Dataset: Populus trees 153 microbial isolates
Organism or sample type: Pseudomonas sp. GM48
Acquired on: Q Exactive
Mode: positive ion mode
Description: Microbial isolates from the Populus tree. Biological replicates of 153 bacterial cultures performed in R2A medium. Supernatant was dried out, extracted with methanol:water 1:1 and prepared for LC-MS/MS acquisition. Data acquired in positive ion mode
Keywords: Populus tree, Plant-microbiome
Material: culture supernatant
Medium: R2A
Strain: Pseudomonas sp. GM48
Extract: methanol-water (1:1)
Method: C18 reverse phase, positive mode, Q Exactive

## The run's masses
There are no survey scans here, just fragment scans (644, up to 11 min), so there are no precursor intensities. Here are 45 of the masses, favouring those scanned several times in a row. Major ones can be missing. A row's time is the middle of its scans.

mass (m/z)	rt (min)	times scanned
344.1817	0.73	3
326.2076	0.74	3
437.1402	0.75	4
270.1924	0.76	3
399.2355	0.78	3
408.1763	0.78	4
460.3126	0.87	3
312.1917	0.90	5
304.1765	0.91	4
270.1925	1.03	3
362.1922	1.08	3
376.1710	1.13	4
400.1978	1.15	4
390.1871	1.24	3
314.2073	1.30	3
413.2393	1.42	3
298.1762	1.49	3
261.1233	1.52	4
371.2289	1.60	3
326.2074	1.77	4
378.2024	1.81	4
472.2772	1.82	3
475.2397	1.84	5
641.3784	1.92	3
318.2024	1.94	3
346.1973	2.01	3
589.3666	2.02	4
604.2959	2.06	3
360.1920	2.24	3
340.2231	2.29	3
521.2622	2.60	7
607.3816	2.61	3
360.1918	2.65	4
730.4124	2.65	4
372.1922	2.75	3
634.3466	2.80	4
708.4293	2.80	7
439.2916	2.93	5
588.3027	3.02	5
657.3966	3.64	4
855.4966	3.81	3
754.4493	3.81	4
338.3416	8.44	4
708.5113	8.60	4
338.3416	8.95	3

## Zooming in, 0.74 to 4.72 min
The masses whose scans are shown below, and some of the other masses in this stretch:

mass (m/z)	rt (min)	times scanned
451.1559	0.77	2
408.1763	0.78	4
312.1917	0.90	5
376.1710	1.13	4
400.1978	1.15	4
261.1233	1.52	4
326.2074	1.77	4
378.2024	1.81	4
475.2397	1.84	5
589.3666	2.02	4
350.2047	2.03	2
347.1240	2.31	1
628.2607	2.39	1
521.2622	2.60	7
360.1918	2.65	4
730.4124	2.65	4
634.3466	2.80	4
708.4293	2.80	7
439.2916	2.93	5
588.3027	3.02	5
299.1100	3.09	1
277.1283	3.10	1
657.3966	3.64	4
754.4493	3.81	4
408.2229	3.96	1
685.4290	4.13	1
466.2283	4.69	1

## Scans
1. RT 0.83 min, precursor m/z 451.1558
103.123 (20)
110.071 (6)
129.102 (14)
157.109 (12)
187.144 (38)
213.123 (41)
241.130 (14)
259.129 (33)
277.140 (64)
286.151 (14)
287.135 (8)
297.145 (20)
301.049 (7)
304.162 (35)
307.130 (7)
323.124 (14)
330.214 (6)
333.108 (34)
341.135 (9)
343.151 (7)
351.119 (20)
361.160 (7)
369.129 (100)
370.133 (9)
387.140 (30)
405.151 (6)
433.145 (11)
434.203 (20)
Likely formula C17H26N2O12 ([M+H]+, ion C17H27N2O12+). (p = 0.99). Likely class: Carboxylic acids and derivatives.
Peaks: 103.123 C5H15N2+; 187.144 C9H19N2O2+; 213.123 C10H17N2O3+; 259.129 C11H19N2O5+ (loss of C6H8O7); 277.140 C11H21N2O6+ (loss of C6H6O6); 287.135 C10H23O9+ (loss of C7H4N2O3); 297.145 C14H21N2O5+ (loss of C3H6O7); 307.130 C15H19N2O5+; 323.124 C15H19N2O6+; 333.108 C16H17N2O6+; 341.135 C15H21N2O7+ (loss of C2H6O5); 343.151 C15H23N2O7+ (loss of C2H4O5); 351.119 C16H19N2O7+; 361.160 C15H25N2O8+ (loss of C2H2O4); 369.129 C16H21N2O8+; 387.140 C16H23N2O9+ (loss of CH2O2 + H2O); 405.151 C16H25N2O10+ (loss of CH2O2); 433.145 C17H25N2O11+ (loss of H2O)
Ranked candidates for C17H26N2O12 [M+H]+: O=C(O)CC(O)(CC(=O)NCCCCCNC(=O)CC(O)(CC(=O)O)C(=O)O)C(=O)O (in silico): 13%; other: 87%

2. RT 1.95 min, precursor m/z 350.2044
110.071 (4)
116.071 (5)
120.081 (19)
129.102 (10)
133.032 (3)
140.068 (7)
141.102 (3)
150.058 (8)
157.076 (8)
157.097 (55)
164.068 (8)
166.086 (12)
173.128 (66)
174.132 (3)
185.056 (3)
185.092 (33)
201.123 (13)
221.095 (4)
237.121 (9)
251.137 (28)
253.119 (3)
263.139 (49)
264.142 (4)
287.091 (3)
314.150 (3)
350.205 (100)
Likely formula C16H29N3O4 ([M+Na]+, ion C16H29N3NaO4+). (p = 0.99).
Peaks: 110.071 C5H8N3+; 116.071 C5H10NO2+; 140.068 C5H11NNaO2+; 141.102 C7H13N2O+; 157.076 C10H9N2+; 157.097 C7H13N2O2+ (loss of C9H16NNaO2); 164.068 C7H11NNaO2+ (loss of C9H18N2O2); 166.086 C9H12NO2+ (loss of C7H17N2NaO2); 173.128 C8H17N2O2+ (loss of C8H12NNaO2); 185.056 C7H9N2O4+ (loss of C9H20NNa); 185.092 C8H13N2O3+ (loss of C8H16NNaO); 201.123 C9H17N2O3+ (loss of C7H12NNaO); 237.121 C10H18N2NaO3+ (loss of C6H11NO); 251.137 C11H20N2NaO3+ (loss of C5H9NO); 253.119 C12H17N2O4+; 263.139 C14H19N2O3+; 350.205 C16H29N3NaO4+ precursor

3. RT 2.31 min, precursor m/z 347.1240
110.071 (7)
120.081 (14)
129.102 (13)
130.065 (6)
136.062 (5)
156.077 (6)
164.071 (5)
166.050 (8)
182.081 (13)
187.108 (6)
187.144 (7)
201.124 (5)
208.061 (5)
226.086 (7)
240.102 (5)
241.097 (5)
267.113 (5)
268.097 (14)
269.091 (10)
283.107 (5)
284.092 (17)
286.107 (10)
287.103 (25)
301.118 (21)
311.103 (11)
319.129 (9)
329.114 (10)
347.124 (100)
Likely formula C17H18N2O6 ([M+H]+, ion C17H19N2O6+). (p = 0.72).
Peaks: 130.065 C9H8N+; 164.071 C9H10NO2+ (loss of C8H9NO4); 166.050 C8H8NO3+ (loss of C9H11NO3); 182.081 C9H12NO3+ (loss of C8H7NO3); 208.061 C10H10NO4+ (loss of C7H9NO2); 226.086 C14H12NO2+ (loss of C3H7NO4); 240.102 C15H14NO2+ (loss of C2H5NO4); 241.097 C14H13N2O2+ (loss of C3H6O4); 267.113 C16H15N2O2+ (loss of CH4O4); 268.097 C16H14NO3+ (loss of CH5NO3); 269.091 C15H13N2O3+ (loss of C2H6O3); 283.107 C16H15N2O3+ (loss of CH2O2 + H2O); 284.092 C16H14NO4+ (loss of CH5NO2); 286.107 C16H16NO4+ (loss of CH3NO2); 287.103 C15H15N2O4+ (loss of C2H4O2); 301.118 C16H17N2O4+ (loss of CH2O2); 311.103 C17H15N2O4+ (loss of 2 H2O); 319.129 C16H19N2O5+ (loss of CO); 329.114 C17H17N2O5+ (loss of H2O); 347.124 C17H19N2O6+ precursor

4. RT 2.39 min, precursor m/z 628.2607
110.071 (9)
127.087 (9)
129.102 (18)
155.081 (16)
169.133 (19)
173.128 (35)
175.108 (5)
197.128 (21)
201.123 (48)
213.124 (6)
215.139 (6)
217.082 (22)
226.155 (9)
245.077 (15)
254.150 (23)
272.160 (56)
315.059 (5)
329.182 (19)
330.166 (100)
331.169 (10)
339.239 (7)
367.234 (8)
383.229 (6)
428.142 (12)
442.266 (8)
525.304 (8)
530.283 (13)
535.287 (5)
Likely formula C23H42N5O13P ([M+H]+, ion C23H43N5O13P+). (p = 0.99).
Peaks: 110.071 C5H8N3+; 127.087 C6H11N2O+; 155.081 C7H11N2O2+; 169.133 C9H17N2O+; 173.128 C8H17N2O2+; 175.108 C7H15N2O3+; 197.128 C10H17N2O2+; 201.123 C9H17N2O3+; 213.124 C10H17N2O3+; 215.139 C10H19N2O3+; 217.082 C8H13N2O5+; 226.155 C11H20N3O2+; 245.077 C9H13N2O6+; 254.150 C12H20N3O3+; 272.160 C12H22N3O4+; 315.059 C8H16N2O9P+; 330.166 C14H24N3O6+; 530.283 C23H40N5O9+ (loss of H3PO4)

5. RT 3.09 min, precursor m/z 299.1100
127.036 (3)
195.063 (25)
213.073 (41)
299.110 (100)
[M+Na]+ of C12H20O7, probably 3R-[3R-(3R-Hydroxybutyryloxy)-butyryloxy)buteric acid, CC(O)CC(=O)OC(C)CC(=O)OC(C)CC(=O)O. (p = 0.71).
Peaks: 127.036 C4H8NaO3+ (loss of C8H12O4); 195.063 C8H12NaO4+ (loss of C4H8O3); 213.073 C8H14NaO5+ (loss of C4H6O2); 299.110 C12H20NaO7+ precursor
Ranked candidates for C12H20O7 [M+Na]+: 3R-[3R-(3R-Hydroxybutyryloxy)-butyryloxy)buteric acid, CC(O)CC(=O)OC(C)CC(=O)OC(C)CC(=O)O: 71%; other: 29%

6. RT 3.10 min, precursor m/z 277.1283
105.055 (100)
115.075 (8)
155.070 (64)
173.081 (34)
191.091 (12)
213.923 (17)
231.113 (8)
Appears at about the same time as scan 5, and together they fit one molecule, C12H20O7, as [M+Na]+ there and [M+H]+ here. So this ion is probably C12H21O7+.
Peaks: 105.055 C4H9O3+ (loss of C8H12O4); 115.075 C6H11O2+ (loss of C6H10O5); 155.070 C8H11O3+ (loss of C4H10O4); 173.081 C8H13O4+ (loss of C4H8O3); 191.091 C8H15O5+ (loss of C4H6O2)
Ranked candidates for C12H20O7 [M+H]+: 3R-[3R-(3R-Hydroxybutyryloxy)-butyryloxy)buteric acid, CC(O)CC(=O)OC(C)CC(=O)OC(C)CC(=O)O: 46%; other: 54%

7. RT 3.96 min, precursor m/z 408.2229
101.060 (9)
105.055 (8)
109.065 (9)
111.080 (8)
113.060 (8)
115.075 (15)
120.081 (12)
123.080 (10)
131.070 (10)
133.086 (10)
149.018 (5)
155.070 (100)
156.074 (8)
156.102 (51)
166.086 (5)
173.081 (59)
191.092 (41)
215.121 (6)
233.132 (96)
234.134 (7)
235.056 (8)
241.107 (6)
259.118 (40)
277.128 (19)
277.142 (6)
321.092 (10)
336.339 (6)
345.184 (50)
Composition C18H34NO9+; not identified further. (p = 0.99).
Peaks: 101.060 C5H9O2+; 105.055 C4H9O3+; 109.065 C7H9O+; 111.080 C7H11O+; 113.060 C6H9O2+; 115.075 C6H11O2+; 123.080 C8H11O+; 131.070 C6H11O3+; 133.086 C6H13O3+; 155.070 C8H11O3+; 156.102 C8H14NO2+; 166.086 C9H12NO2+; 173.081 C8H13O4+; 191.092 C8H15O5+; 259.118 C12H19O6+ (loss of C6H15NO3); 277.128 C12H21O7+ (loss of C6H13NO2)

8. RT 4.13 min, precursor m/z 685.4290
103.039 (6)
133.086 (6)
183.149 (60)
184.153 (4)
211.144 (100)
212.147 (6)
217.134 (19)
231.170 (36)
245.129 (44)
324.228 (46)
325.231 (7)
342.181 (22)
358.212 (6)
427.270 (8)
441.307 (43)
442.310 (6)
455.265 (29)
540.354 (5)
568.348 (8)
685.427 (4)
Likely formula C36H56N6O7 ([M+H]+, ion C36H57N6O7+). (p = 0.96).
Peaks: 103.039 C4H7O3+; 183.149 C10H19N2O+; 211.144 C11H19N2O2+; 217.134 C13H17N2O+; 231.170 C11H23N2O3+; 245.129 C14H17N2O2+; 324.228 C17H30N3O3+; 342.181 C19H24N3O3+; 358.212 C20H28N3O3+; 441.307 C22H41N4O5+; 455.265 C25H35N4O4+; 540.354 C30H46N5O4+ (loss of C6H11NO3); 568.348 C31H46N5O5+ (loss of C5H11NO2); 685.427 C36H57N6O7+ precursor

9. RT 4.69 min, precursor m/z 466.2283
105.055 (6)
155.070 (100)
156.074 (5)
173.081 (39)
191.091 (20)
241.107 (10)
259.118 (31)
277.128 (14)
Likely formula C20H32O11 ([M+NH4]+, ion C20H36NO11+). (p = 0.99).
Peaks: 105.055 C4H9O3+; 155.070 C8H11O3+; 173.081 C8H13O4+; 191.091 C8H15O5+; 241.107 C12H17O5+; 259.118 C12H19O6+; 277.128 C12H21O7+ (loss of C8H15NO4)
Ranked candidates for C20H32O11 [M+NH4]+: CC(O)CC(=O)OC(C)CC(=O)OC(C)CC(=O)OC(C)CC(=O)OC(C)CC(=O)O: 38%; other: 62%

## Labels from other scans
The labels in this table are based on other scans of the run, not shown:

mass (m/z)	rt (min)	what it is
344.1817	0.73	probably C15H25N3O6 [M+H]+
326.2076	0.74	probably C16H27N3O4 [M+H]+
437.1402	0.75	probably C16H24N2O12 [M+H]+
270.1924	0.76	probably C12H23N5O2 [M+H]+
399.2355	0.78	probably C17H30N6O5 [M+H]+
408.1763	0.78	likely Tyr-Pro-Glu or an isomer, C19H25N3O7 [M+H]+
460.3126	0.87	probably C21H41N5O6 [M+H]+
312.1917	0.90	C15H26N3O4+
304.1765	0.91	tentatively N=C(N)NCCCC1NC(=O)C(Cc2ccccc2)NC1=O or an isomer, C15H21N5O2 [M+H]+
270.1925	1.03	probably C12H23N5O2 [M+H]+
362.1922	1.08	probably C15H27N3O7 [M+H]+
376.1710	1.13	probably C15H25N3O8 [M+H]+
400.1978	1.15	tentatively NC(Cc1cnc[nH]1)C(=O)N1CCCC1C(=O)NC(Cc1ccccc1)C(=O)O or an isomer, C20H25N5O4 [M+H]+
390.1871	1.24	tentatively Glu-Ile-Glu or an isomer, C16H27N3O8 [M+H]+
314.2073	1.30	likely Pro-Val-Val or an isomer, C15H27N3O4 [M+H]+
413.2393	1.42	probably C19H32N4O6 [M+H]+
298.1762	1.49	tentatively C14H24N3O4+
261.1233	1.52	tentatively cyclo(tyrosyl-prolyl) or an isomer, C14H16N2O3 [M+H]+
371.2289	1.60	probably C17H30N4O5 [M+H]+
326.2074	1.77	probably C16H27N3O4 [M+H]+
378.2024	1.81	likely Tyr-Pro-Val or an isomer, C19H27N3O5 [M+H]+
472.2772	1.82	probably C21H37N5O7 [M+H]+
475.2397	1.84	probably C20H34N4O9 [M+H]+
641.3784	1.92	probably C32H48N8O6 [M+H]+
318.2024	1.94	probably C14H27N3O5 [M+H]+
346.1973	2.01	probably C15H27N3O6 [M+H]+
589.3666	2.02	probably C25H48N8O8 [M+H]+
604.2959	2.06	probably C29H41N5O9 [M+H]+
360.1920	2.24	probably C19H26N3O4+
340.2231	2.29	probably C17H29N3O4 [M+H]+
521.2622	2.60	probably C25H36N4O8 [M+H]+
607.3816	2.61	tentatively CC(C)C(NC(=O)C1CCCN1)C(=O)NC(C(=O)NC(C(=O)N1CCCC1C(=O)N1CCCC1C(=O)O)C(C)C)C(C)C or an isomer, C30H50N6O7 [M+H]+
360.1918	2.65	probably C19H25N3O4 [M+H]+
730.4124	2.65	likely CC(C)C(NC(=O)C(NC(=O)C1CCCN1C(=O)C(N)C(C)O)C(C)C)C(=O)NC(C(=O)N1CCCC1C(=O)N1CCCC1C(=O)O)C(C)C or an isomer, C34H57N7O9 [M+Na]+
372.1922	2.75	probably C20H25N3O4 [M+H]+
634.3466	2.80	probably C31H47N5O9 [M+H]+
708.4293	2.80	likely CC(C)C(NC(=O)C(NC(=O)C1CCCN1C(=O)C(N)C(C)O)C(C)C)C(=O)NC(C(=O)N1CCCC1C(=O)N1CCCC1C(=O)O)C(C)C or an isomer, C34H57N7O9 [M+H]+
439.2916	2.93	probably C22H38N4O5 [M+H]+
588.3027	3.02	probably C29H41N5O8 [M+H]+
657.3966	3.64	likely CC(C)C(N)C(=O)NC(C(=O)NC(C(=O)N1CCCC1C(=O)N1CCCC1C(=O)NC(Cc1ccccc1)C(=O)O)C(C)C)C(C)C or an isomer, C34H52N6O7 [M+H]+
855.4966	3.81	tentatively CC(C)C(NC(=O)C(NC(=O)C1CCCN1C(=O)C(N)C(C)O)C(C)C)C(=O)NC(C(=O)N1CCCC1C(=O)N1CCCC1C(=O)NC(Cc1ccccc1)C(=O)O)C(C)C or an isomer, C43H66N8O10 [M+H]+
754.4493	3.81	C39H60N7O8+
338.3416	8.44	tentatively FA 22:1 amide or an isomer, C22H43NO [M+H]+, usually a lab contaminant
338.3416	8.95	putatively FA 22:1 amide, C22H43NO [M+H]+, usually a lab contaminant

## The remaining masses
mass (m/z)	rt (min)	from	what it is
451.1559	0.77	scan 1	probably C17H26N2O12 [M+H]+
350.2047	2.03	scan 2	probably C16H29N3O4 [M+Na]+
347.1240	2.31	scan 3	probably C17H18N2O6 [M+H]+
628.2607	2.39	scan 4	probably C23H42N5O13P [M+H]+
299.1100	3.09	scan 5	likely 3R-[3R-(3R-Hydroxybutyryloxy)-butyryloxy)buteric acid, C12H20O7 [M+Na]+
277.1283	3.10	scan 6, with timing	probably [M+H]+ of the molecule that gives 299.1100 (C12H20O7)
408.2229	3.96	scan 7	C18H34NO9+
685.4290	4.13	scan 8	probably C36H56N6O7 [M+H]+
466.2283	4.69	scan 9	probably C20H32O11 [M+NH4]+
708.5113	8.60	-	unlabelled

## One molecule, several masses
- At 3.09 min, 2 masses probably come from one molecule, likely 3R-[3R-(3R-Hydroxybutyryloxy)-butyryloxy)buteric acid (C12H20O7): 299.1100 [M+Na]+ and 277.1283 [M+H]+.